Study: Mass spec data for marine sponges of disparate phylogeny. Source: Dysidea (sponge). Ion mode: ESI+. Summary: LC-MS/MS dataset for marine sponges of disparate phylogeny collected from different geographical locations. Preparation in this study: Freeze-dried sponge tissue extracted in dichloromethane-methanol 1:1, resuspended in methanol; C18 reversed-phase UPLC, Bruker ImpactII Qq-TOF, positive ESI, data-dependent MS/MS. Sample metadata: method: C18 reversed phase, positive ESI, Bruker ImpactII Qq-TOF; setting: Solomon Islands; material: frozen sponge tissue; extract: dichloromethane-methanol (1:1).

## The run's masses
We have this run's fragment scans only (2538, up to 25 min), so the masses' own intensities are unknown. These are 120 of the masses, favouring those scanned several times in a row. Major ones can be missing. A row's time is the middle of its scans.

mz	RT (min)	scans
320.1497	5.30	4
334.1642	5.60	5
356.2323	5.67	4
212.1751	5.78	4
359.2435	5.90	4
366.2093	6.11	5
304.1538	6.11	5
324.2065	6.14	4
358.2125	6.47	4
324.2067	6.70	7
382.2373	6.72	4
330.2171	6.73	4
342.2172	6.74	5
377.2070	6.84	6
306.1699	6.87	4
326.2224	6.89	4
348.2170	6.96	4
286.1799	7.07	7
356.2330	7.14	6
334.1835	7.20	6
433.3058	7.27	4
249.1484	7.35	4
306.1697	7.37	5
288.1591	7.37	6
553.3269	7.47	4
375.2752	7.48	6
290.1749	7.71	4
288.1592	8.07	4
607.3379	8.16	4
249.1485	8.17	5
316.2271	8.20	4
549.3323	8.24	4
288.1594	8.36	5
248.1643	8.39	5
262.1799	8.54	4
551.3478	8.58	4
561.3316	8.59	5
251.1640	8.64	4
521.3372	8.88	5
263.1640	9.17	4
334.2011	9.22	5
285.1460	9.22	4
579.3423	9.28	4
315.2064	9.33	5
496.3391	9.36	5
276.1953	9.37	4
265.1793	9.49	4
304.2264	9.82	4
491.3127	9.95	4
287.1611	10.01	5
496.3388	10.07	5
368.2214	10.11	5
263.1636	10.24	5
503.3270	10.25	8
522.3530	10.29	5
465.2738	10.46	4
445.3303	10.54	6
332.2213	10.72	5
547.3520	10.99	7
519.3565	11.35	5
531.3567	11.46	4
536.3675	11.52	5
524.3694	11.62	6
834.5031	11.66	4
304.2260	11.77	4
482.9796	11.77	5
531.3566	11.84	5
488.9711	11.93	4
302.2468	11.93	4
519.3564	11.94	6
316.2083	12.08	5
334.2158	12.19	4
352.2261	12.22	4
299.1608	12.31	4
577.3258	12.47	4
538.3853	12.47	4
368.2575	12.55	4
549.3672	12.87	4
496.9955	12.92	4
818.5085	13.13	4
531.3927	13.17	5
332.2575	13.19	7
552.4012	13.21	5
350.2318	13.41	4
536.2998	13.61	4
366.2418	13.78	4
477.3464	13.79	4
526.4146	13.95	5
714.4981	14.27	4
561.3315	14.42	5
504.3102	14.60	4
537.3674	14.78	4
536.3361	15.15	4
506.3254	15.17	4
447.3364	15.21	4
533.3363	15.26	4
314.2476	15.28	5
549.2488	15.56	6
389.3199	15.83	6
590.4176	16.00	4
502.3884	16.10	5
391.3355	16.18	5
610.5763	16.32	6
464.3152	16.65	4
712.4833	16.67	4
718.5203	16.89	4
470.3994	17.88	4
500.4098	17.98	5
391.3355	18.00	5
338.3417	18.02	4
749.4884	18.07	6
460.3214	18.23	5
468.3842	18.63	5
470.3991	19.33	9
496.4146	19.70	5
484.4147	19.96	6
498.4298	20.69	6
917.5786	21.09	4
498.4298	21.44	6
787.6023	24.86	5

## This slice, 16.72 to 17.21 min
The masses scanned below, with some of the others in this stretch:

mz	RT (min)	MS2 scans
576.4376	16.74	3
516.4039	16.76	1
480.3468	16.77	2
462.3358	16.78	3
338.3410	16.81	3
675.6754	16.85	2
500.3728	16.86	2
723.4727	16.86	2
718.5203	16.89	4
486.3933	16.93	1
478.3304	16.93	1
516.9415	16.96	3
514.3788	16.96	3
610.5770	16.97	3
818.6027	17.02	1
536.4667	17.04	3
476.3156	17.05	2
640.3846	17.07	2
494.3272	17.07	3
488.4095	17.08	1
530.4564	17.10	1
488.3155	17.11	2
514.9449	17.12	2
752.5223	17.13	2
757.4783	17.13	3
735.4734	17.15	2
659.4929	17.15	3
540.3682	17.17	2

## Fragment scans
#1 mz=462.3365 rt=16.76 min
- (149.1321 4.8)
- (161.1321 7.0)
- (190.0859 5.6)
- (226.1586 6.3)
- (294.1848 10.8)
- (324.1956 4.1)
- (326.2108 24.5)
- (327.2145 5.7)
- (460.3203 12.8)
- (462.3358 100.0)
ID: Likely formula C31H43NO2 ([M+H]+, ion C31H44NO2+).
Assigned peaks: 149.1321 C11H17+; 161.1321 C12H17+; 190.0859 C11H12NO2+; 226.1586 C16H20N+; 294.1848 C20H24NO+; 324.1956 C21H26NO2+; 326.2108 C21H28NO2+; 462.3358 precursor

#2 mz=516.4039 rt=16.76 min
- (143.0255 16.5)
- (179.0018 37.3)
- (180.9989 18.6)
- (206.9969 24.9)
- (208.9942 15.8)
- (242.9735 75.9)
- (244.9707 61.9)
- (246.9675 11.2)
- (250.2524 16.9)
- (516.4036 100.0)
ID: The ion is C32H54NO4+. A better scan would help confirm this. Some main peaks are unassigned, so the spectrum may be mixed.

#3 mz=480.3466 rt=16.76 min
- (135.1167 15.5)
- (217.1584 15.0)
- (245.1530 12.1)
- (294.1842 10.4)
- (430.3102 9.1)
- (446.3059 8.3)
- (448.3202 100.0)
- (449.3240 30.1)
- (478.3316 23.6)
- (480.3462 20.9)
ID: Likely formula C31H45NO3 ([M+H]+, ion C31H46NO3+).
Assigned peaks: 217.1584 C15H21O+; 245.1530 C16H21O2+; 294.1842 C20H24NO+; 430.3102 C30H40NO+; 446.3059 C30H40NO2+; 448.3202 C30H42NO2+ (CH4O lost); 480.3462 precursor

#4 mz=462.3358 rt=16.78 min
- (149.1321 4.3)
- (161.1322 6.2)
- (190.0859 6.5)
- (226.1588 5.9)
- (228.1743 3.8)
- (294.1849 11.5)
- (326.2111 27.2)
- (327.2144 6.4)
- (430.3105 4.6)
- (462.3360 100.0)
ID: Likely formula C31H43NO2 ([M+H]+, ion C31H44NO2+).
Assigned peaks: 149.1321 C11H17+; 161.1322 C12H17+; 190.0859 C11H12NO2+; 226.1588 C16H20N+; 228.1743 C16H22N+; 294.1849 C20H24NO+; 326.2111 C21H28NO2+; 430.3105 C30H40NO+ (CH4O lost); 462.3360 precursor

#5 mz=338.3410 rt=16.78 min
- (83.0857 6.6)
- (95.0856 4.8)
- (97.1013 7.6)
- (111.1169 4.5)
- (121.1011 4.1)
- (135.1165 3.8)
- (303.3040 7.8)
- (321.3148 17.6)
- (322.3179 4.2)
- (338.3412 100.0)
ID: The ion is C22H44NO+.
Assigned peaks: 83.0857 C6H11+; 95.0856 C7H11+; 97.1013 C7H13+; 111.1169 C8H15+; 303.3040 C22H39+ (H2O + NH3 lost); 321.3148 C22H41O+ (NH3 lost); 338.3412 precursor

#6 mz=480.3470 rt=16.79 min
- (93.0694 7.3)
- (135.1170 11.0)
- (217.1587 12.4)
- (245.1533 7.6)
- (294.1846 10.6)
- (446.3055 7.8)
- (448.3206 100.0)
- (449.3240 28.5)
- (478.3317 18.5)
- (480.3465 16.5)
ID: Likely formula C31H45NO3 ([M+H]+, ion C31H46NO3+).
Assigned peaks: 93.0694 C7H9+; 217.1587 C15H21O+; 245.1533 C16H21O2+; 294.1846 C20H24NO+; 446.3055 C30H40NO2+; 448.3206 C30H42NO2+ (CH4O lost); 480.3465 precursor

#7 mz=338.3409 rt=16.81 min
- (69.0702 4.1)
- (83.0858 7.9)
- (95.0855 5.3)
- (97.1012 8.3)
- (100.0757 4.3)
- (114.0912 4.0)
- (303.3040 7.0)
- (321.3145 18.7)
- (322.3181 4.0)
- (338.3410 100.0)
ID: The ion is C22H44NO+. Class: Fatty Acyls.
Assigned peaks: 69.0702 C5H9+; 83.0858 C6H11+; 95.0855 C7H11+; 97.1012 C7H13+; 100.0757 C5H10NO+; 114.0912 C6H12NO+; 303.3040 C22H39+ (H2O + NH3 lost); 321.3145 C22H41O+ (NH3 lost); 338.3410 precursor

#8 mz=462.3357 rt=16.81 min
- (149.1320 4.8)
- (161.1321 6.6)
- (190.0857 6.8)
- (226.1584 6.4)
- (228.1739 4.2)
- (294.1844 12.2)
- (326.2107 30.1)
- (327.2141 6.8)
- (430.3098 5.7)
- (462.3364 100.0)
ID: Likely formula C31H43NO2 ([M+H]+, ion C31H44NO2+).
Assigned peaks: 149.1320 C11H17+; 161.1321 C12H17+; 190.0857 C11H12NO2+; 226.1584 C16H20N+; 228.1739 C16H22N+; 294.1844 C20H24NO+; 326.2107 C21H28NO2+; 430.3098 C30H40NO+ (CH4O lost); 462.3364 precursor

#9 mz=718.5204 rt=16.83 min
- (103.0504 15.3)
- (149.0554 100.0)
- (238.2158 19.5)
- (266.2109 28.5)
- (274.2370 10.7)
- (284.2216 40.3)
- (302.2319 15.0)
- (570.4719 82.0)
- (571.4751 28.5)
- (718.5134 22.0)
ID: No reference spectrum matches. No formula scored well. Low-mass fragments fit 103.0504 C3H7N2O2+.

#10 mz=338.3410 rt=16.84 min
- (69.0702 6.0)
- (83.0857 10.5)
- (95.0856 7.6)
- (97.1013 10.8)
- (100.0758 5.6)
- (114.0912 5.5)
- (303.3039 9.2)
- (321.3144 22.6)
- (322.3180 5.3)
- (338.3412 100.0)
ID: The ion is C22H44NO+.
Assigned peaks: 69.0702 C5H9+; 83.0857 C6H11+; 95.0856 C7H11+; 97.1013 C7H13+; 100.0758 C5H10NO+; 114.0912 C6H12NO+; 303.3039 C22H39+ (H2O + NH3 lost); 321.3144 C22H41O+ (NH3 lost); 338.3412 precursor

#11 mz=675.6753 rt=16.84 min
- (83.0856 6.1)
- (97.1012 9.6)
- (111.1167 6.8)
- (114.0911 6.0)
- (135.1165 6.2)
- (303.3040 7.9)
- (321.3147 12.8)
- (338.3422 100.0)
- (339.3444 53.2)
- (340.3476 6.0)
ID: The ion is C44H87N2O2+. Class: Fatty Acyls.
Assigned peaks: 83.0856 C6H11+; 97.1012 C7H13+; 111.1167 C8H15+; 114.0911 C6H12NO+; 303.3040 C22H39+; 321.3147 C22H41O+; 338.3422 C22H44NO+

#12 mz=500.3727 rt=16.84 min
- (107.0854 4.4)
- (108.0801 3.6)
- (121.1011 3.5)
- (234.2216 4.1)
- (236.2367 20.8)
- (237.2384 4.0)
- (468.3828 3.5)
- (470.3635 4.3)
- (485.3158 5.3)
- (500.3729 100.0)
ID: Ion formula probably C31H50NO4+.
Assigned peaks: 107.0854 C8H11+; 108.0801 C7H10N+; 234.2216 C16H28N+; 236.2367 C16H30N+; 470.3635 C30H48NO3+ (CH2O lost); 500.3729 precursor

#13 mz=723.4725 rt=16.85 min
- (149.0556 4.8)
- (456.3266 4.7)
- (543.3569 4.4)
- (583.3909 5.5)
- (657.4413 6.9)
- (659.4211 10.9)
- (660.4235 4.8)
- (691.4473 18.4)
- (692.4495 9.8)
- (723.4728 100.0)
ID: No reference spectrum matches. No formula scored well. Losses from the precursor: CH4O to 691.4473.

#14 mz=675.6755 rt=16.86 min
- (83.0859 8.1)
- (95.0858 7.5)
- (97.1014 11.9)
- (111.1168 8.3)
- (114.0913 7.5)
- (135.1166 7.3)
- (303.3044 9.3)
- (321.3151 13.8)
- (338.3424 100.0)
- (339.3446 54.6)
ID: The ion is C44H87N2O2+.
Assigned peaks: 83.0859 C6H11+; 95.0858 C7H11+; 97.1014 C7H13+; 111.1168 C8H15+; 114.0913 C6H12NO+; 303.3044 C22H39+; 321.3151 C22H41O+; 338.3424 C22H44NO+

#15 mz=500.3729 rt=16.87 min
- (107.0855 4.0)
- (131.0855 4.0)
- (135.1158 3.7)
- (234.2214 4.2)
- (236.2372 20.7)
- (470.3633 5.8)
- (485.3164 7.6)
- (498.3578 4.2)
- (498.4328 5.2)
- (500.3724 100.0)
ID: Ion formula probably C31H50NO4+.
Structure candidates for C31H46O4 [M+NH4]+, most likely first: C=C1C(=CC=C2CCCC3(C)C2CCC3C(C)CC2OC(=O)C(=C)C2CC(C)C)CC(O)CC1O: 0.18; C=C1C(=CC=C2CCCC3(C)C2CCC3C(C)CC2OC(=O)C(=C)C2CCCC)CC(O)CC1O: 0.06; other: 0.76
Assigned peaks: 107.0855 C8H11+; 131.0855 C10H11+; 234.2214 C16H28N+; 236.2372 C16H30N+; 470.3633 C30H48NO3+ (CH2O lost); 500.3724 precursor

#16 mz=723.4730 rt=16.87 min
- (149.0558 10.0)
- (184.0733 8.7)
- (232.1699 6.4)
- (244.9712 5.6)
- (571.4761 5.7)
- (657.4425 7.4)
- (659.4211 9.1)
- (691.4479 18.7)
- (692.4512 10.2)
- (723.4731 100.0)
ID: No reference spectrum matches. No formula scored well. Losses from the precursor: CH4O to 691.4479.

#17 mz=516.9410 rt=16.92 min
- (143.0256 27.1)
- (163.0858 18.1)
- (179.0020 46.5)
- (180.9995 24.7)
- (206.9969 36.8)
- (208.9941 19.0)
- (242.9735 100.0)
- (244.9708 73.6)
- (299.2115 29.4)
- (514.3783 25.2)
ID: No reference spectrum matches. No formula scored well.

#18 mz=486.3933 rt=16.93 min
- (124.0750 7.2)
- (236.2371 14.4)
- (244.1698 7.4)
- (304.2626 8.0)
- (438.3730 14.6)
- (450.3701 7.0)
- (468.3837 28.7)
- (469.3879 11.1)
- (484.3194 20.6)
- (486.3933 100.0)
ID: Likely formula C31H51NO3 ([M+H]+, ion C31H52NO3+).
Structure candidates for C31H51NO3 [M+H]+, most likely first: C=C(C)C1CCC2(C(=O)NC)CCC3(C)C(CCC4C5(C)CCC(O)C(C)(CO)C5CCC43C)C12: 0.17; CC1(C)CCC23CCC4(C)C(CCC5C6(C)CC(=NO)C(C)(O)C(C)(C)C6CCC54C)C2C1OC3: 0.05; other: 0.78
Assigned peaks: 124.0750 C7H10NO+; 236.2371 C16H30N+; 244.1698 C16H22NO+; 304.2626 C20H34NO+; 438.3730 C30H48NO+ (CH4O2 lost); 450.3701 C31H48NO+ (2 H2O lost); 468.3837 C31H50NO2+ (H2O lost); 486.3933 precursor

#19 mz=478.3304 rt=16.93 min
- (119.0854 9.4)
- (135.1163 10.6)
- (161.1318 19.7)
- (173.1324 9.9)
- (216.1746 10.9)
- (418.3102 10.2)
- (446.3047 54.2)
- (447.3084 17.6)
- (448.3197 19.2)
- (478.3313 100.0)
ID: Ion formula probably C31H44NO3+.
Structure candidates for C31H43NO3 [M+H]+, most likely first: COC(=O)C12CCC(C)C(C)C1C1=CCC3C4(C)C(C#N)=CC(C)(CO)C4=CCC3(C)C1(C)CC2: 0.08; COC(=O)C12CCC(C)(C)CC1C1=CCC3C4(C)C=C(C#N)C(=O)C(C)C4CCC3(C)C1(C)CC2: 0.04; other: 0.88
Assigned peaks: 119.0854 C9H11+; 161.1318 C12H17+; 173.1324 C13H17+; 216.1746 C15H22N+; 418.3102 C29H40NO+ (C2H4O2 lost); 446.3047 C30H40NO2+ (CH4O lost); 448.3197 C30H42NO2+ (CH2O lost); 478.3313 precursor

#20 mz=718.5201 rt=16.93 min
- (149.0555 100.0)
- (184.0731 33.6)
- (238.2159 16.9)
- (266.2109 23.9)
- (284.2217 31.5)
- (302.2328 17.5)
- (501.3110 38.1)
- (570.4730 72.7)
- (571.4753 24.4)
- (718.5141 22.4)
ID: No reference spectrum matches. No formula scored well.

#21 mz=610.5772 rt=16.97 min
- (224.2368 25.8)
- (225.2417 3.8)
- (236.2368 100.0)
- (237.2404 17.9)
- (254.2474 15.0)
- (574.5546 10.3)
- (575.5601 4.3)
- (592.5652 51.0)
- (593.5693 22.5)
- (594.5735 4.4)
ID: A weak lead: Cer 38:1;O3, C38H75NO4, [M+H]+.
Assigned peaks: 224.2368 C15H30N+; 236.2368 C16H30N+; 254.2474 C16H32NO+; 574.5546 C38H72NO2+ (2 H2O lost); 592.5652 C38H74NO3+ (H2O lost)

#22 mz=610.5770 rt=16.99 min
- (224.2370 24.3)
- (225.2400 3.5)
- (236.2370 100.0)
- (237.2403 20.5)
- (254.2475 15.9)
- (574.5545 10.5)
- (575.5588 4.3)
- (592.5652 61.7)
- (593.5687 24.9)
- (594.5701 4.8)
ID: A weak lead: Cer 38:1;O3, C38H75NO4, [M+H]+.
Assigned peaks: 224.2370 C15H30N+; 236.2370 C16H30N+; 254.2475 C16H32NO+; 574.5545 C38H72NO2+ (2 H2O lost); 592.5652 C38H74NO3+ (H2O lost)

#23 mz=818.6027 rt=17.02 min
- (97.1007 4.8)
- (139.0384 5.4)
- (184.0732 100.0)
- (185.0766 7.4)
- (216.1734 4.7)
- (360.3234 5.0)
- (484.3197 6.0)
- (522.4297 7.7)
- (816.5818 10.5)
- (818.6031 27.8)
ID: Lipid PC O-40:7 (C48H84NO7P, [M+H]+); chains and positions are not fixed.
Assigned peaks: 97.1007 C7H13+; 139.0384 C7H7O3+; 184.0732 C5H15NO4P+; 216.1734 C15H22N+; 484.3197 C26H47NO5P+; 818.6031 precursor

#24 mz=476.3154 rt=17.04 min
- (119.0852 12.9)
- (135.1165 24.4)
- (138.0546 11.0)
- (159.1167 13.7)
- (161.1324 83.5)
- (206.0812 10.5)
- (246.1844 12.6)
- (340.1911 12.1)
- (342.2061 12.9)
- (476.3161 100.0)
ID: Ion formula probably C31H42NO3+.
Assigned peaks: 119.0852 C9H11+; 138.0546 C7H8NO2+; 159.1167 C12H15+; 161.1324 C12H17+; 206.0812 C11H12NO3+; 246.1844 C16H24NO+; 340.1911 C21H26NO3+; 342.2061 C21H28NO3+; 476.3161 precursor

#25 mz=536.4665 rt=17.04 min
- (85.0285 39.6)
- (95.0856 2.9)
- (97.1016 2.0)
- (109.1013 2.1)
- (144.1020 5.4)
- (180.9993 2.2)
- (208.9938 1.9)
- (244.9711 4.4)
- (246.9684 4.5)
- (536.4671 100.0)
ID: A weak lead: CAR 26:2, C33H61NO4, [M+H]+.
Assigned peaks: 85.0285 C4H5O2+; 95.0856 C7H11+; 97.1016 C7H13+; 109.1013 C8H13+; 144.1020 C7H14NO2+; 536.4671 precursor

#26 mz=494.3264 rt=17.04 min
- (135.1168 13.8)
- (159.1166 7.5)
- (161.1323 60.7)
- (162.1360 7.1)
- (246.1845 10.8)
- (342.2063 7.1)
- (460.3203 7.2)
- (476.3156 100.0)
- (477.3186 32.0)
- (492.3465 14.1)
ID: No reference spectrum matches. No formula scored well. Losses from the precursor: H2O to 476.3156. Low-mass fragments fit 161.1323 C12H17+, 159.1166 C12H15+.

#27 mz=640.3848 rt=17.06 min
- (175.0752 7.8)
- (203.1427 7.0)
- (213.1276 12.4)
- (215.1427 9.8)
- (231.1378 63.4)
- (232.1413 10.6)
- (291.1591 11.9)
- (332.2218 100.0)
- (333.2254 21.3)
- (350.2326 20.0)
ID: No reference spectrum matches. Formula candidates: C37H54NO8+, score 0.27.

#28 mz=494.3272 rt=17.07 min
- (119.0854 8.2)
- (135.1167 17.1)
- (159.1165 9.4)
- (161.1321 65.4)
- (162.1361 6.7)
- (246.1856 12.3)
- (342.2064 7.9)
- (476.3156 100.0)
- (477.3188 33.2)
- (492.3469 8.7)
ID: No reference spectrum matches. No formula scored well. Losses from the precursor: H2O to 476.3156. Low-mass fragments fit 161.1321 C12H17+, 159.1165 C12H15+, 119.0854 C9H11+.

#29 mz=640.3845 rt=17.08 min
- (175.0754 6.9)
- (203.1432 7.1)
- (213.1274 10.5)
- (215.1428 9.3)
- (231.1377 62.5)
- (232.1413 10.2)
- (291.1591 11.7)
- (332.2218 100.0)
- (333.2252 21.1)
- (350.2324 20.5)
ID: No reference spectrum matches. Formula candidates: C37H54NO8+, score 0.32.

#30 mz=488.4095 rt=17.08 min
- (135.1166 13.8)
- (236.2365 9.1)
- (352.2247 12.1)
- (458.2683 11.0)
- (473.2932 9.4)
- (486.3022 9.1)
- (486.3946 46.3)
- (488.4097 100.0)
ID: Ion formula probably C31H54NO3+.

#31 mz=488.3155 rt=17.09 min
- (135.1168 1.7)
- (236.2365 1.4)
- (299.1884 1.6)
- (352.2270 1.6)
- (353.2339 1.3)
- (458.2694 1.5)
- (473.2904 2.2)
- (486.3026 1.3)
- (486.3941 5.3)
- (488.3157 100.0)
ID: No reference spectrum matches. No formula scored well.

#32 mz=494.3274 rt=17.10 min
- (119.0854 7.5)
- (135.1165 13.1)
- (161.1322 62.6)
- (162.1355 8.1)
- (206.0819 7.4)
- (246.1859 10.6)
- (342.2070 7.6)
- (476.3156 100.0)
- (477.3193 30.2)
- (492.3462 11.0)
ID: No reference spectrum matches. No formula scored well. Losses from the precursor: H2O to 476.3156. Low-mass fragments fit 161.1322 C12H17+, 119.0854 C9H11+.

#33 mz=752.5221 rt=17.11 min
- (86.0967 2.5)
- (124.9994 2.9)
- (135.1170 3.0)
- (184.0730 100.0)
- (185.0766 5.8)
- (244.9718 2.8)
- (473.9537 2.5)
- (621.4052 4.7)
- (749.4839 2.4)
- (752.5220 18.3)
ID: PC 34:5, C42H74NO8P, [M+H]+; phosphatidylcholine by its class-specific fragments. Sum composition; the individual chains are not resolved.
Assigned peaks: 184.0730 C5H15NO4P+; 621.4052 C39H58O4P+; 752.5220 precursor

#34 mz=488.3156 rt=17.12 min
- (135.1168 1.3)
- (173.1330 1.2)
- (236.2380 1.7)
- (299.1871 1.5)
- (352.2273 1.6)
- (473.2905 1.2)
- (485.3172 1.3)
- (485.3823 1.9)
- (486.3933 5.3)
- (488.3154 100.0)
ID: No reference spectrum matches. No formula scored well. Low-mass fragments fit 173.1330 C13H17+.

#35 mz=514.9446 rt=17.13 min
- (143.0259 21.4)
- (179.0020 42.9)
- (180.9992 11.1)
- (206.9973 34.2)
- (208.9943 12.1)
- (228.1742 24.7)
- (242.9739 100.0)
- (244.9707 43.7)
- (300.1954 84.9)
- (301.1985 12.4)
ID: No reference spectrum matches. No formula scored well.

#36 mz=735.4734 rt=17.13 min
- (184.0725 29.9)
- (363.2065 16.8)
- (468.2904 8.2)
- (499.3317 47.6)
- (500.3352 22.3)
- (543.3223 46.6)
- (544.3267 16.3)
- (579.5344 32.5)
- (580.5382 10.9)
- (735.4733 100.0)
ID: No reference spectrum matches. No formula scored well.

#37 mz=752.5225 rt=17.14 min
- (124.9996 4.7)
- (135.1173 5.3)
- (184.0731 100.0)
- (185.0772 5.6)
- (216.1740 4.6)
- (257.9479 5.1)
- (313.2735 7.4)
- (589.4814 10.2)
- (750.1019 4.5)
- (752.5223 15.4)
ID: Level 3: PC 34:5 | C42H74NO8P | [M+H]+. Only the total of carbons and double bonds is known.
Assigned peaks: 124.9996 C2H6O4P+; 184.0731 C5H15NO4P+; 216.1740 C15H22N+; 313.2735 C19H37O3+; 589.4814 C37H65O5+; 752.5223 precursor

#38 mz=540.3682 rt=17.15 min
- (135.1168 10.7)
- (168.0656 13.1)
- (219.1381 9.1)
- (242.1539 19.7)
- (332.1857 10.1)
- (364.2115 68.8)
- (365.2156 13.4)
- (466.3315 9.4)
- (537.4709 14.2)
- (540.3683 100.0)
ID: Ion formula probably C33H50NO5+.
Assigned peaks: 168.0656 C8H10NO3+; 219.1381 C14H19O2+; 242.1539 C16H20NO+; 332.1857 C19H26NO4+; 364.2115 C20H30NO5+; 466.3315 C30H44NO3+ (C3H6O2 lost); 540.3683 precursor

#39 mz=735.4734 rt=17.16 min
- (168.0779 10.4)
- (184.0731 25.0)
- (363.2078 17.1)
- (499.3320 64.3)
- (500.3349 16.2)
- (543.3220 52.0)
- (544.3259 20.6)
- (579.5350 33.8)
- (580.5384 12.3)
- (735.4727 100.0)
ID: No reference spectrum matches. No formula scored well.

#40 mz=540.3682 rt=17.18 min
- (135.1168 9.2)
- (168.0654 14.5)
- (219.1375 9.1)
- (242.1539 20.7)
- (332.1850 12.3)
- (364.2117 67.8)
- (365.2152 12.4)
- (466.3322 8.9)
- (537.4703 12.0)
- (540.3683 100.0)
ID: Ion formula probably C33H50NO5+.
Assigned peaks: 168.0654 C8H10NO3+; 219.1375 C14H19O2+; 242.1539 C16H20NO+; 332.1850 C19H26NO4+; 364.2117 C20H30NO5+; 466.3322 C30H44NO3+ (C3H6O2 lost); 540.3683 precursor

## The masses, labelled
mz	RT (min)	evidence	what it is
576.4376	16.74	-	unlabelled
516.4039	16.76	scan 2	probably C32H54NO4+ (the spectrum may be mixed)
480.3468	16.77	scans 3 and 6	probably C31H45NO3 [M+H]+
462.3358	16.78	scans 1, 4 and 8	probably C31H43NO2 [M+H]+
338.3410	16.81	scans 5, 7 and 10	C22H44NO+
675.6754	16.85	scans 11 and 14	C44H87N2O2+
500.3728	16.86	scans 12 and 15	tentatively C31H50NO4+
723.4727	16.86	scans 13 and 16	unlabelled
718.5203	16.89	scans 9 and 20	unlabelled
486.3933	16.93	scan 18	probably C31H51NO3 [M+H]+
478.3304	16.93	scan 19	tentatively C31H44NO3+
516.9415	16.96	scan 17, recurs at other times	unlabelled (perhaps background, or a peak's tail)
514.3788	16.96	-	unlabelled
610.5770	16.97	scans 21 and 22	tentatively Cer 38:1;O3, C38H75NO4 [M+H]+
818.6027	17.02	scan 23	PC O-40:7, C48H84NO7P [M+H]+
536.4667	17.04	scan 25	tentatively CAR 26:2, C33H61NO4 [M+H]+
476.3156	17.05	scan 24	tentatively C31H42NO3+
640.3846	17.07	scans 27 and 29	unlabelled
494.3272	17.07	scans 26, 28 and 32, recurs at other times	unlabelled (perhaps background, or a peak's tail)
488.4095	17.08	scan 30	tentatively C31H54NO3+
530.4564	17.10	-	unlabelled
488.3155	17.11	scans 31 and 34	unlabelled
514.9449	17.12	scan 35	unlabelled
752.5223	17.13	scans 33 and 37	PC 34:5, C42H74NO8P [M+H]+
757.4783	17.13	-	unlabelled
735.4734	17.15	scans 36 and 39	unlabelled
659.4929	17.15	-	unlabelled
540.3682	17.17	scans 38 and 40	tentatively C33H50NO5+